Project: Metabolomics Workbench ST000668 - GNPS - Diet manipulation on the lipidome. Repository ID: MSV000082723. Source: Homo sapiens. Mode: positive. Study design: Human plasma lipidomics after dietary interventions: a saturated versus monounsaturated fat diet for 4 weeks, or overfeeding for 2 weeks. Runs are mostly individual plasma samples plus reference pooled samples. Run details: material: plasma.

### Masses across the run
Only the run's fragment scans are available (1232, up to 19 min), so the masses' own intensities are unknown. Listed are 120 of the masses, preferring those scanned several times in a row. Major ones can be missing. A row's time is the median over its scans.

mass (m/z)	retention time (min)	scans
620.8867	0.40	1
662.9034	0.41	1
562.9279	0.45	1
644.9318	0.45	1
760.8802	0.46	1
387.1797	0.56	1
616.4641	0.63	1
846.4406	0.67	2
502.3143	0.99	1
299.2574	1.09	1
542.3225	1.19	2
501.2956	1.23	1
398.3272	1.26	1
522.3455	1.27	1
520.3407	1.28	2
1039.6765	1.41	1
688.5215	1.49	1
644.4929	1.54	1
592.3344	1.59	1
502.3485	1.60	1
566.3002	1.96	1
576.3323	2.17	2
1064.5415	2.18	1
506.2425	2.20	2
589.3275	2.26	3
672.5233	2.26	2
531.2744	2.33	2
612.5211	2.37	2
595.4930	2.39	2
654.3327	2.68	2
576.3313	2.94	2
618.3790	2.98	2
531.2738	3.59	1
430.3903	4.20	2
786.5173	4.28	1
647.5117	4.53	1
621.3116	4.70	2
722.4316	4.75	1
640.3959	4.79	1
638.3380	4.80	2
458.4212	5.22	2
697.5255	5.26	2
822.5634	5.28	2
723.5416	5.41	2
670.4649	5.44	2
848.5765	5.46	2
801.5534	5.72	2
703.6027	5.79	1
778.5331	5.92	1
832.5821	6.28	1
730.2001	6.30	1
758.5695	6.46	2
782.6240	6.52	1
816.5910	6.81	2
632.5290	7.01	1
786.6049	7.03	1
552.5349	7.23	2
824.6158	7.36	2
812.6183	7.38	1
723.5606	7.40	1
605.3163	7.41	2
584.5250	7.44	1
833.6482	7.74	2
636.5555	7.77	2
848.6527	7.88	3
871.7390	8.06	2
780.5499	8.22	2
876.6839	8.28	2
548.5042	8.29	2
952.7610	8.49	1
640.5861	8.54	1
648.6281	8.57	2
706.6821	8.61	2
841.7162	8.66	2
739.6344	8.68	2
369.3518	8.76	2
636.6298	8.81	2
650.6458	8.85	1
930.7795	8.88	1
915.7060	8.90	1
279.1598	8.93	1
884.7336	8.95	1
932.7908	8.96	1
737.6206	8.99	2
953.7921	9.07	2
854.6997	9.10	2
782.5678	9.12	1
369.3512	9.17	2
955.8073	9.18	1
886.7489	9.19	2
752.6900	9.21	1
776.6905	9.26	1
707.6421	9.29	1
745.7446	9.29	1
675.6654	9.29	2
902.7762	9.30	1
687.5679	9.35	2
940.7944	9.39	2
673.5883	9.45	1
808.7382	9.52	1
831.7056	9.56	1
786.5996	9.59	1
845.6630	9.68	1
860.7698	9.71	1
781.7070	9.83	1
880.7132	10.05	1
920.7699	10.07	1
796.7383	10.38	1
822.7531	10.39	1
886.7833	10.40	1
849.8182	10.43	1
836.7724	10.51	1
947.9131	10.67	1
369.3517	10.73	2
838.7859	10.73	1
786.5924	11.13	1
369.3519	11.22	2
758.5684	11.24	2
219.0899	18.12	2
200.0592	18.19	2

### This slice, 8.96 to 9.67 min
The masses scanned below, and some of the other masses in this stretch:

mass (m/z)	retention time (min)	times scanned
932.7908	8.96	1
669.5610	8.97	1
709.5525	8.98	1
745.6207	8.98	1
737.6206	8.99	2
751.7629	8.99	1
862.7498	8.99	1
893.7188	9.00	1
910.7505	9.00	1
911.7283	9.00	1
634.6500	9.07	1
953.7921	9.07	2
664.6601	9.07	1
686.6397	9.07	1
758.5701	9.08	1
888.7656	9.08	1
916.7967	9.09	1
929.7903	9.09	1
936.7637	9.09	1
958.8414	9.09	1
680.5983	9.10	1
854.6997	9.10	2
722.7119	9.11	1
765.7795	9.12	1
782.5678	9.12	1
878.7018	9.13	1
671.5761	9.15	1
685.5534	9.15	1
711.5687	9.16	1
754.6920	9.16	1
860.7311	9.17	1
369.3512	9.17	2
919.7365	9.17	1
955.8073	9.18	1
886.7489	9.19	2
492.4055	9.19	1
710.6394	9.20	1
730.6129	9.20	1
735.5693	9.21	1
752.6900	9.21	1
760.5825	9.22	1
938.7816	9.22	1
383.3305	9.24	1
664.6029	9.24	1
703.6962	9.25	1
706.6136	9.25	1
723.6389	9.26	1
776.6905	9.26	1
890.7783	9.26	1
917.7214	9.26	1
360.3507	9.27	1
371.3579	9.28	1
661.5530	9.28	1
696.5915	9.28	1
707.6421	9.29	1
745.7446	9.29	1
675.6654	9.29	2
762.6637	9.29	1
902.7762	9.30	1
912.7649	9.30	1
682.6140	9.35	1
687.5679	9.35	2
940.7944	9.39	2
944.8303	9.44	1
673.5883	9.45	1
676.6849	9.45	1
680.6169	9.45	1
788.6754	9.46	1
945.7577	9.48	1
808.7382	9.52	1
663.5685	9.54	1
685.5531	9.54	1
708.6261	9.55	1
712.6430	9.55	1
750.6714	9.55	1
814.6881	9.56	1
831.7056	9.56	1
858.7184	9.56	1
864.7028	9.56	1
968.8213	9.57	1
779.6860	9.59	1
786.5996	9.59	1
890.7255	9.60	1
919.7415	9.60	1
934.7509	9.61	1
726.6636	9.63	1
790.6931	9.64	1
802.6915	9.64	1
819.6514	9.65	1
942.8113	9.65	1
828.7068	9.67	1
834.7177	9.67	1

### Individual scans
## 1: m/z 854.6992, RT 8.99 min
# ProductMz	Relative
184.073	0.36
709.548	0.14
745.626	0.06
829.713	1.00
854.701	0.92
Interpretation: Ion formula probably C50H97NO7P+.

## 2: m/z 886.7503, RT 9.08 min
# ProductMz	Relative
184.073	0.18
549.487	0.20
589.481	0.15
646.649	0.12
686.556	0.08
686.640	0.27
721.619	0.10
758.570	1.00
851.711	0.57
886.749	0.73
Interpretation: Ion formula C55H100NO7+; adduct and structure open. Likely class: Glycerolipids. This scan alone may not settle the call.
Annotated peaks: 549.487 C35H65O4+; 589.481 C37H65O5+; 646.649 C43H84NO2+; 686.640 C45H84NO3+; 851.711 C55H95O6+ (loss of H2O + NH3); 886.749 C55H100NO7+ (precursor)

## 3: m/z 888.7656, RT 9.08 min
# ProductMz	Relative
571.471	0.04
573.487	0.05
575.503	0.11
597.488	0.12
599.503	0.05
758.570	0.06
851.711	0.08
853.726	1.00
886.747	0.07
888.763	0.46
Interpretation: C55H102NO7+; most likely C55H98O7 as [M+NH4]+. No structure assigned. Likely class: Glycerolipids.
Annotated peaks: 571.471 C37H63O4+; 573.487 C37H65O4+; 575.503 C37H67O4+; 599.503 C39H67O4+; 853.726 C55H97O6+ (loss of H2O + NH3); 888.763 C55H102NO7+ (precursor)

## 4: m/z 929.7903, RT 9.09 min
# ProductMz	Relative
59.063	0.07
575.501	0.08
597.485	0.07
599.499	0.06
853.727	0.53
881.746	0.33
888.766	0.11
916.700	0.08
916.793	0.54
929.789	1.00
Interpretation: Ion formula C57H105N2O7+; adduct and structure open. This ion alone may not settle the call.
Annotated peaks: 853.727 C55H97O6+ (loss of C2H8N2O); 888.766 C55H102NO7+ (loss of C2H3N); 929.789 C57H105N2O7+ (precursor)

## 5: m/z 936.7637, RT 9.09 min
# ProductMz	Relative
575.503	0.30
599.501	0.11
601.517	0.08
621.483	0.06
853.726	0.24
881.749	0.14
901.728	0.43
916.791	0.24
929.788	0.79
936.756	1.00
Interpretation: Ion formula probably C59H102NO7+. This scan alone may not settle the call.
Annotated peaks: 575.503 C37H67O4+; 599.501 C39H67O4+; 601.517 C39H69O4+; 621.483 C41H65O4+; 853.726 C55H97O6+ (loss of C4H5NO); 901.728 C59H97O6+ (loss of H2O + NH3); 936.756 C59H102NO7+ (precursor)

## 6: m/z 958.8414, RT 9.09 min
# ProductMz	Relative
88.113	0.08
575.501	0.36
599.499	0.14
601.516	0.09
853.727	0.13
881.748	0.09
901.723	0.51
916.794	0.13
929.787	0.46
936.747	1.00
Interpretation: Precursor loses C3H6 to 916.794. Low-mass fragments fit 88.113 C5H14N+. Formula: undetermined. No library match.

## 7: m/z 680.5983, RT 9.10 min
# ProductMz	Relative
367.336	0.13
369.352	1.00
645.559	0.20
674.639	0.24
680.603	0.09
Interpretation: C45H78NO3+; most likely C45H74O3 as [M+NH4]+. No structure assigned. Likely class: Steroids and steroid derivatives.
Annotated peaks: 367.336 C27H43+; 369.352 C27H45+; 645.559 C45H73O2+ (loss of H2O + NH3); 680.603 C45H78NO3+ (precursor)

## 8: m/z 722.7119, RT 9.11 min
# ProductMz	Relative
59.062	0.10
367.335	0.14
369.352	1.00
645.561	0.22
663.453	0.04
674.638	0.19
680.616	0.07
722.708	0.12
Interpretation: Ranked ion formulas (unconfirmed): C50H92NO+ 0.20. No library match.

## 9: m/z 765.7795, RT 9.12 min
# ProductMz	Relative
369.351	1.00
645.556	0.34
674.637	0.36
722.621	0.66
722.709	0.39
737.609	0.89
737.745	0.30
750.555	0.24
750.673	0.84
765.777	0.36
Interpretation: Precursor loses C2H4 to 737.745. Formula: undetermined. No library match.

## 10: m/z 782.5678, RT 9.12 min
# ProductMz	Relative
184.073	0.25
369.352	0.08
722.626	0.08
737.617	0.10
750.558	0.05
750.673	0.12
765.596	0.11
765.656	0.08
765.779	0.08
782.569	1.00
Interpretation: Likely the lipid PC 36:4 (C44H80NO8P, [M+H]+).

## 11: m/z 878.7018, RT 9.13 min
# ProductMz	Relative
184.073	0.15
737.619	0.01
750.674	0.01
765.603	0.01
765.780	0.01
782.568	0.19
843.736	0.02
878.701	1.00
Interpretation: Level 3: PC O-44:5 | C52H96NO7P | [M+H]+.
Annotated peaks: 184.073 C5H15NO4P+; 737.619 C45H86O5P+ (loss of C7H11NO2); 878.701 C52H97NO7P+ (precursor)

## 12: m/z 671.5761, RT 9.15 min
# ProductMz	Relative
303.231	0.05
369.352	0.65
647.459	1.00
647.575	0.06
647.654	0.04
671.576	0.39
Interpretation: Ion formula C47H75O2+; adduct and structure open.

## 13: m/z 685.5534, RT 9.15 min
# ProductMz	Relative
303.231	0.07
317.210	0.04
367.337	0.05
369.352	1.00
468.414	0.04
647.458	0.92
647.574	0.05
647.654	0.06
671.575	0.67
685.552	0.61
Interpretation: Comes out with scan 7, and the two masses fit one molecule, C45H74O3, as [M+NH4]+ there and [M+Na]+ here. So this ion is probably C45H74NaO3+.

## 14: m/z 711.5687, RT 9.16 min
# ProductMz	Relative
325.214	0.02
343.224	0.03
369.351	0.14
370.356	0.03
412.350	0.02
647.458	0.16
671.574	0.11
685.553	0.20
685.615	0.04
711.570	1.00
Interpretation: Ion formula probably C47H76NaO3+.

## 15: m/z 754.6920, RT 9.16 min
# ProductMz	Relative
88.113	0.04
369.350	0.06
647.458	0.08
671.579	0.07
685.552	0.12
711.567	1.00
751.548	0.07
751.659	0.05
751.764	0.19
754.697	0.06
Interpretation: Ion formula probably C46H92NO6+. Much of the strong signal is not assigned to this ion.

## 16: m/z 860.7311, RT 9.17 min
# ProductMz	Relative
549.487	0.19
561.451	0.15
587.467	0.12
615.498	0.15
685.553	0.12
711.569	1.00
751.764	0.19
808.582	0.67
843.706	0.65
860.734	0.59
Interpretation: Ion formula C53H98NO7+; adduct and structure open. This scan alone may not settle the call. Much of the strong signal is not assigned to this ion.

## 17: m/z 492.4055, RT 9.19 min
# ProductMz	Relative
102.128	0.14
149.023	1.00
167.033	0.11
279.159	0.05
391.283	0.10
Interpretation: Ion formula probably C30H54NO4+. This scan alone may not settle the call.
Annotated peaks: 102.128 C6H16N+; 149.023 C8H5O3+; 167.033 C8H7O4+; 279.159 C16H23O4+; 391.283 C24H39O4+ (loss of C6H15N)

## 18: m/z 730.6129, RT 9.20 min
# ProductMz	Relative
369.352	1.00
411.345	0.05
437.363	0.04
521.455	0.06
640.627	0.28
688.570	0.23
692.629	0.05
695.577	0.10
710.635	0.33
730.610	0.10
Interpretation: Ion formula C49H80NO3+; adduct and structure open. Likely class: Steroids and steroid derivatives.
Annotated peaks: 369.352 C27H45+; 688.570 C46H74NO3+ (loss of C3H6); 695.577 C49H75O2+ (loss of H2O + NH3); 730.610 C49H80NO3+ (precursor)

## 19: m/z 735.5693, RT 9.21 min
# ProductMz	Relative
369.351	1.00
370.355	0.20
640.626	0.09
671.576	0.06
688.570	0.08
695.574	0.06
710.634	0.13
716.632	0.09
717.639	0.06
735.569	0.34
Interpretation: Tentatively the lipid CE 22:6;O (C49H76O3, [M+Na]+). This ion alone may not settle the call.

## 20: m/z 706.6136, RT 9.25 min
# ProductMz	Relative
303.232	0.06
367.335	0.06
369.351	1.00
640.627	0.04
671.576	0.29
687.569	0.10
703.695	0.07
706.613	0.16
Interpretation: [M+NH4]+ of CE 20:4;O, C47H76O3.
Annotated peaks: 303.232 C20H31O2+; 367.335 C27H43+; 369.351 C27H45+; 671.576 C47H75O2+ (loss of H2O + NH3); 706.613 C47H80NO3+ (precursor)

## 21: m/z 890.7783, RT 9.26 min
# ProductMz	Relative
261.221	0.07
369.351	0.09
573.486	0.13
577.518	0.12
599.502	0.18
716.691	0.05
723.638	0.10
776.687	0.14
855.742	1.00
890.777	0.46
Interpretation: C55H104NO7+; most likely C55H100O7 as [M+NH4]+. No structure assigned. Likely class: Glycerolipids.
Annotated peaks: 261.221 C18H29O+; 369.351 C27H45+; 573.486 C37H65O4+; 577.518 C37H69O4+; 716.691 C47H90NO3+ (loss of C8H14O4); 776.687 C52H90NO3+; 855.742 C55H99O6+ (loss of H2O + NH3); 890.777 C55H104NO7+ (precursor)

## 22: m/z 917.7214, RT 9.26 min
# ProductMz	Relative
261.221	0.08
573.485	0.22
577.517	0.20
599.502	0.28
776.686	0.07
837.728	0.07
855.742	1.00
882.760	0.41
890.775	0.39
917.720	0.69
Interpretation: Elutes with scan 21, and the two masses fit one molecule, C55H100O7, as [M+NH4]+ there and [M+2Na-H]+ here. Going by this scan only: Ion formula probably C57H98NaO7+. This ion alone may not settle the call. Much of the strong signal is not assigned to this ion.

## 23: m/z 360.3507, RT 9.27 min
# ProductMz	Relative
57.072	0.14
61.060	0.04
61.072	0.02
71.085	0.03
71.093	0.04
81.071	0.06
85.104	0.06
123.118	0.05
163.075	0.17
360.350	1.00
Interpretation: Low-mass fragments fit 71.085 C5H11+. Formula: undetermined. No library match.

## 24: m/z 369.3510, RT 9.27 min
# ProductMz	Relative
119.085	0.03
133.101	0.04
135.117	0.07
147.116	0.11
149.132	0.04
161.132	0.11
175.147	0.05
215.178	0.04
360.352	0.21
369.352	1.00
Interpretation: Ion formula C27H45+; adduct and structure open. Possibly formed in the source.
Annotated peaks: 119.085 C9H11+; 133.101 C10H13+; 135.117 C10H15+; 147.116 C11H15+; 149.132 C11H17+; 161.132 C12H17+; 175.147 C13H19+ (loss of C14H26); 215.178 C16H23+ (loss of C11H22); 369.352 C27H45+ (precursor)

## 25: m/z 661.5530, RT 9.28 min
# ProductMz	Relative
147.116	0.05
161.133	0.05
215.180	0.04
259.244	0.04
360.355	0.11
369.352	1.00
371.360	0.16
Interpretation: Low-mass fragments fit 161.133 C12H17+. Ranked ion formulas (unconfirmed): C40H73N2O5+ 0.31. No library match.

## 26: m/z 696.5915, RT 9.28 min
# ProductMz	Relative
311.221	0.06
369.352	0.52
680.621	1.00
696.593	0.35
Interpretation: Ion formula probably C45H78NO4+. This scan alone may not settle the call. Much of the strong signal is not assigned to this ion.

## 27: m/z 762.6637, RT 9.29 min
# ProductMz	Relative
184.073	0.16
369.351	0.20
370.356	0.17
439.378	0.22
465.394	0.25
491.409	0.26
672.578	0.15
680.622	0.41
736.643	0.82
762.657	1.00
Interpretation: Ion formula C47H88NO6+; adduct and structure open. Likely class: Glycerolipids.
Annotated peaks: 369.351 C27H45+; 439.378 C27H51O4+; 465.394 C29H53O4+; 491.409 C31H55O4+; 680.622 C42H82NO5+ (loss of C5H6O); 736.643 C45H86NO6+ (loss of C2H2); 762.657 C47H88NO6+ (precursor)

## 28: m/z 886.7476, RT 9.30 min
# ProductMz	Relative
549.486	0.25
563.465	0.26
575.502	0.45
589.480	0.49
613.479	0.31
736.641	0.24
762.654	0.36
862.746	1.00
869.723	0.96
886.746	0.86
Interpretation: Ion formula C55H100NO7+; adduct and structure open. Likely class: Glycerolipids. This scan alone may not settle the call.
Annotated peaks: 549.486 C35H65O4+; 563.465 C35H63O5+; 575.502 C37H67O4+; 589.480 C37H65O5+; 613.479 C39H65O5+; 736.641 C45H86NO6+ (loss of C10H14O); 762.654 C47H88NO6+ (loss of C8H12O); 869.723 C55H97O7+ (loss of NH3); 886.746 C55H100NO7+ (precursor)

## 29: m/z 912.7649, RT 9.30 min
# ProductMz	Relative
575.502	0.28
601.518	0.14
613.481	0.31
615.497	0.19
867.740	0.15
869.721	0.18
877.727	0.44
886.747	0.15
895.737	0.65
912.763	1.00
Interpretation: Ion formula C55H103NNaO7+; adduct and structure open. This ion alone may not settle the call.
Annotated peaks: 613.481 C37H66NaO5+; 867.740 C54H100NaO6+ (loss of CH3NO); 869.721 C53H98NaO7+ (loss of C2H5N); 895.737 C55H100NaO7+ (loss of NH3); 912.763 C55H103NNaO7+ (precursor)

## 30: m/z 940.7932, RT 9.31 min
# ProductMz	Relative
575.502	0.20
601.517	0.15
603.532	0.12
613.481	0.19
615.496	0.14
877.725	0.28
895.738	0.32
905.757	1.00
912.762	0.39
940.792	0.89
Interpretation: Ion formula probably C59H106NO7+. This scan alone may not settle the call.
Annotated peaks: 575.502 C37H67O4+; 601.517 C39H69O4+; 603.532 C39H71O4+; 613.481 C39H65O5+; 615.496 C39H67O5+; 877.725 C57H97O6+; 895.738 C57H99O7+ (loss of C2H7N); 905.757 C59H101O6+ (loss of H2O + NH3); 912.762 C57H102NO7+ (loss of C2H4); 940.792 C59H106NO7+ (precursor)

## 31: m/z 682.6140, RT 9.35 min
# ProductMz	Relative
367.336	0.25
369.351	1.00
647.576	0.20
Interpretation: [M+NH4]+ of CE 18:2;O, C45H76O3.
Annotated peaks: 367.336 C27H43+; 369.351 C27H45+; 647.576 C45H75O2+ (loss of H2O + NH3)

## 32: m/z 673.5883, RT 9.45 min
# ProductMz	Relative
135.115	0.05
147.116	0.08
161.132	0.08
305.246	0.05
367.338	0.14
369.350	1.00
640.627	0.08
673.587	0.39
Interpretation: Tentatively the lipid CE 20:4 (C47H76O2, [M+H]+). This scan alone may not settle the call.
Annotated peaks: 147.116 C11H15+; 161.132 C12H17+; 305.246 C20H33O2+; 367.338 C27H43+; 369.350 C27H45+; 673.587 C47H77O2+ (precursor)

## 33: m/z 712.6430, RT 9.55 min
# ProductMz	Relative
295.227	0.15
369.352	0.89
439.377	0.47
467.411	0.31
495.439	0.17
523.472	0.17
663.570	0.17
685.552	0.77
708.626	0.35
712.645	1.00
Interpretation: Lipid: TG 40:0 (C43H82O6, [M+NH4]+).
Annotated peaks: 295.227 C18H31O3+; 369.352 C27H45+; 439.377 C27H51O4+; 467.411 C29H55O4+; 495.439 C31H59O4+; 523.472 C33H63O4+ (loss of C10H23NO2); 712.645 C43H86NO6+ (precursor)

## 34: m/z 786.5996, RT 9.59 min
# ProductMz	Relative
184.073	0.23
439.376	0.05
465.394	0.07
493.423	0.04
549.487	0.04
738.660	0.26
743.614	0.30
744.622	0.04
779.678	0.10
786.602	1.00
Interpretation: Lipid: PC 36:2 (C44H84NO8P, [M+H]+).
Annotated peaks: 184.073 C5H15NO4P+; 439.376 C27H51O4+; 465.394 C29H53O4+; 493.423 C31H57O4+; 549.487 C35H65O4+; 786.602 C44H85NO8P+ (precursor)

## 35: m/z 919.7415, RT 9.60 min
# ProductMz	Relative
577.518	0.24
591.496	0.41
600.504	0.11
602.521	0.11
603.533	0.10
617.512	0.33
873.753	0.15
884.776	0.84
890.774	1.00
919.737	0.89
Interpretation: Ion formula probably C57H100NaO7+. This ion alone may not settle the call.

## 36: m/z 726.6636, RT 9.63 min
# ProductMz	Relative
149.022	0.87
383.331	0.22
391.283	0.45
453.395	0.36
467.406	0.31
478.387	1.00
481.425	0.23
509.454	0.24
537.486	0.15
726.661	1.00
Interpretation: Level 3: TG 41:0 | C44H84O6 | [M+NH4]+.
Annotated peaks: 383.331 C27H43O+; 391.283 C24H39O4+; 453.395 C28H53O4+; 467.406 C29H55O4+; 481.425 C30H57O4+; 509.454 C32H61O4+; 537.486 C34H65O4+ (loss of C10H23NO2); 726.661 C44H88NO6+ (precursor)

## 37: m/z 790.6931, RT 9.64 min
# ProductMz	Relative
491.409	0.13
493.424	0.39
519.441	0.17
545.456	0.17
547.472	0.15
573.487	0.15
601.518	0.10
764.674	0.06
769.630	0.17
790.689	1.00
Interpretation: [M+NH4]+ of TG 46:3, C49H88O6 (rule-based lipid annotation).
Annotated peaks: 491.409 C31H55O4+; 493.424 C31H57O4+; 519.441 C33H59O4+; 545.456 C35H61O4+; 547.472 C35H63O4+; 573.487 C37H65O4+; 601.518 C39H69O4+ (loss of C10H23NO2); 764.674 C47H90NO6+ (loss of C2H2); 790.689 C49H92NO6+ (precursor)

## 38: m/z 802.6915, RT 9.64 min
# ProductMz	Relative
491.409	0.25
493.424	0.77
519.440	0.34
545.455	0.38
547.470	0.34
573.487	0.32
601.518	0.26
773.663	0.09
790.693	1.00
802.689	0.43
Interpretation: Ion formula C50H92NO6+; adduct and structure open. Likely class: Glycerolipids.
Annotated peaks: 491.409 C31H55O4+; 493.424 C31H57O4+; 519.440 C33H59O4+; 545.455 C35H61O4+; 547.470 C35H63O4+; 573.487 C37H65O4+; 601.518 C39H69O4+; 773.663 C49H89O6+ (loss of CH3N); 802.689 C50H92NO6+ (precursor)

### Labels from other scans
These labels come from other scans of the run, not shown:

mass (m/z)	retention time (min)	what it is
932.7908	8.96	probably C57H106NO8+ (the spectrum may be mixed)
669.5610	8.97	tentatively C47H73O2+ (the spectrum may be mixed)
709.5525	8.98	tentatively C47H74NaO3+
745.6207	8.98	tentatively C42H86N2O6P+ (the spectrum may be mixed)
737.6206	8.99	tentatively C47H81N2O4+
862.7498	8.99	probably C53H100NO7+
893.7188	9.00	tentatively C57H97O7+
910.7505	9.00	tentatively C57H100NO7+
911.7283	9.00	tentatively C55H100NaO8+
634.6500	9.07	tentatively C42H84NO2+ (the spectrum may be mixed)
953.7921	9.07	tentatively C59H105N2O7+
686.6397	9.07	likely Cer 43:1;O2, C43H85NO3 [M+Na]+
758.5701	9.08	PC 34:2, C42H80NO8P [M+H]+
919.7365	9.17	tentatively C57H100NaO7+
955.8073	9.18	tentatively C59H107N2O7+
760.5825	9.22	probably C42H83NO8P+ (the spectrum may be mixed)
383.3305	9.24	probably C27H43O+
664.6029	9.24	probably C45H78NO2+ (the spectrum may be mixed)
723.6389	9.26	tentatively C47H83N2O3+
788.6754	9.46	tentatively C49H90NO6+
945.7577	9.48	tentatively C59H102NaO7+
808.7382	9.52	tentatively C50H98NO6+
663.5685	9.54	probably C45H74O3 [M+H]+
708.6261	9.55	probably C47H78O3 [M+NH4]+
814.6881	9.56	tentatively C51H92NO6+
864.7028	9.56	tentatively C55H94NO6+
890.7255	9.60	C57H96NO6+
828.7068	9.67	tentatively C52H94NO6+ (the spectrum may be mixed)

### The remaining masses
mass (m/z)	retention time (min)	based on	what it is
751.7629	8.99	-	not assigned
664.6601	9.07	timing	probably [M+H]+ of the molecule that gives 686.6397 (likely Cer 43:1;O2)
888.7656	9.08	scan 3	probably C55H98O7 [M+NH4]+
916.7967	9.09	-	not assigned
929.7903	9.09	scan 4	probably C57H105N2O7+
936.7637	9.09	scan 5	tentatively C59H102NO7+
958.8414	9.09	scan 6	not assigned
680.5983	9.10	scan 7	probably C45H74O3 [M+NH4]+
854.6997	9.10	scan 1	tentatively C50H97NO7P+
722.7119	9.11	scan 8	not assigned
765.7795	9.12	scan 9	not assigned
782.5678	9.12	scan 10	likely PC 36:4, C44H80NO8P [M+H]+
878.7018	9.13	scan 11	PC O-44:5, C52H96NO7P [M+H]+
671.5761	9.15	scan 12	probably C47H75O2+
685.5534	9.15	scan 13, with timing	probably [M+Na]+ of the molecule that gives 680.5983 (C45H74O3)
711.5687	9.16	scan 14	tentatively C47H76NaO3+
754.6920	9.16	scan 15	tentatively C46H92NO6+ (the spectrum may be mixed)
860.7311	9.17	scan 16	probably C53H98NO7+ (the spectrum may be mixed)
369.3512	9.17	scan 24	C27H45+
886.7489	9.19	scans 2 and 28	probably C55H100NO7+
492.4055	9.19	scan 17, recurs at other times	tentatively C30H54NO4+ (perhaps background, or a peak's tail)
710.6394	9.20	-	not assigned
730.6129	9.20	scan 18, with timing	probably [M+NH4]+ of the molecule that gives 735.5693 (tentatively CE 22:6;O)
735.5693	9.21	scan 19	tentatively CE 22:6;O, C49H76O3 [M+Na]+
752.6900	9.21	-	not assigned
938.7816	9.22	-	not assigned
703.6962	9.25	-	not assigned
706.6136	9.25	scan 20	CE 20:4;O, C47H76O3 [M+NH4]+
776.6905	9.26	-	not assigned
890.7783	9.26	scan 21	probably C55H100O7 [M+NH4]+
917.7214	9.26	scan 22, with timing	tentatively C57H98NaO7+ (the spectrum may be mixed), though it may just be [M+2Na-H]+ of the molecule that gives 890.7783 (C55H100O7)
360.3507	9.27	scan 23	not assigned
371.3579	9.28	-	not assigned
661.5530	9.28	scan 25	not assigned
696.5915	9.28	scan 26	tentatively C45H78NO4+ (the spectrum may be mixed)
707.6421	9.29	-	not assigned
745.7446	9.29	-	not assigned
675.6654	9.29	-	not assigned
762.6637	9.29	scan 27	C47H88NO6+
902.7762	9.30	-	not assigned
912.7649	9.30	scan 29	probably C55H103NNaO7+
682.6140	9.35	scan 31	CE 18:2;O, C45H76O3 [M+NH4]+
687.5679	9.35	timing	probably [M+Na]+ of the molecule that gives 682.6140 (CE 18:2;O)
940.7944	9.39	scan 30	tentatively C59H106NO7+
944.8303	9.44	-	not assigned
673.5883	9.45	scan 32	tentatively CE 20:4, C47H76O2 [M+H]+
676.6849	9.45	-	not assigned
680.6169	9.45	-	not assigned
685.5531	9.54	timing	probably [M+Na]+ of the molecule that gives 663.5685 (C45H74O3)
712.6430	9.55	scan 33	TG 40:0, C43H82O6 [M+NH4]+
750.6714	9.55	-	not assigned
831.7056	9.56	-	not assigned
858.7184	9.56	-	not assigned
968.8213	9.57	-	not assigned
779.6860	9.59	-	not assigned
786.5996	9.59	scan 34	PC 36:2, C44H84NO8P [M+H]+
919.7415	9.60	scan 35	tentatively C57H100NaO7+
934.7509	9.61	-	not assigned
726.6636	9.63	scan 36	TG 41:0, C44H84O6 [M+NH4]+
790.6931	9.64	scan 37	TG 46:3, C49H88O6 [M+NH4]+
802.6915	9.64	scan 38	C50H92NO6+
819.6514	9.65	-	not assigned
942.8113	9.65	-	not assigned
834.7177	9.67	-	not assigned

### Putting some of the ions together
- At 9.07 min, 2 masses probably come from one molecule, likely Cer 43:1;O2 (C43H85NO3): 686.6397 [M+Na]+ and 664.6601 [M+H]+.
- At 9.10 min, 2 masses probably come from one molecule, C45H74O3: 680.5983 [M+NH4]+ and 685.5534 [M+Na]+.
- At 9.21 min, 2 masses probably come from one molecule, tentatively CE 22:6;O (C49H76O3): 735.5693 [M+Na]+ and 730.6129 [M+NH4]+.
- At 9.35 min, 2 masses probably come from one molecule, CE 18:2;O (C45H76O3): 682.6140 [M+NH4]+ and 687.5679 [M+Na]+.
- At 9.54 min, 2 masses probably come from one molecule, C45H74O3: 663.5685 [M+H]+ and 685.5531 [M+Na]+.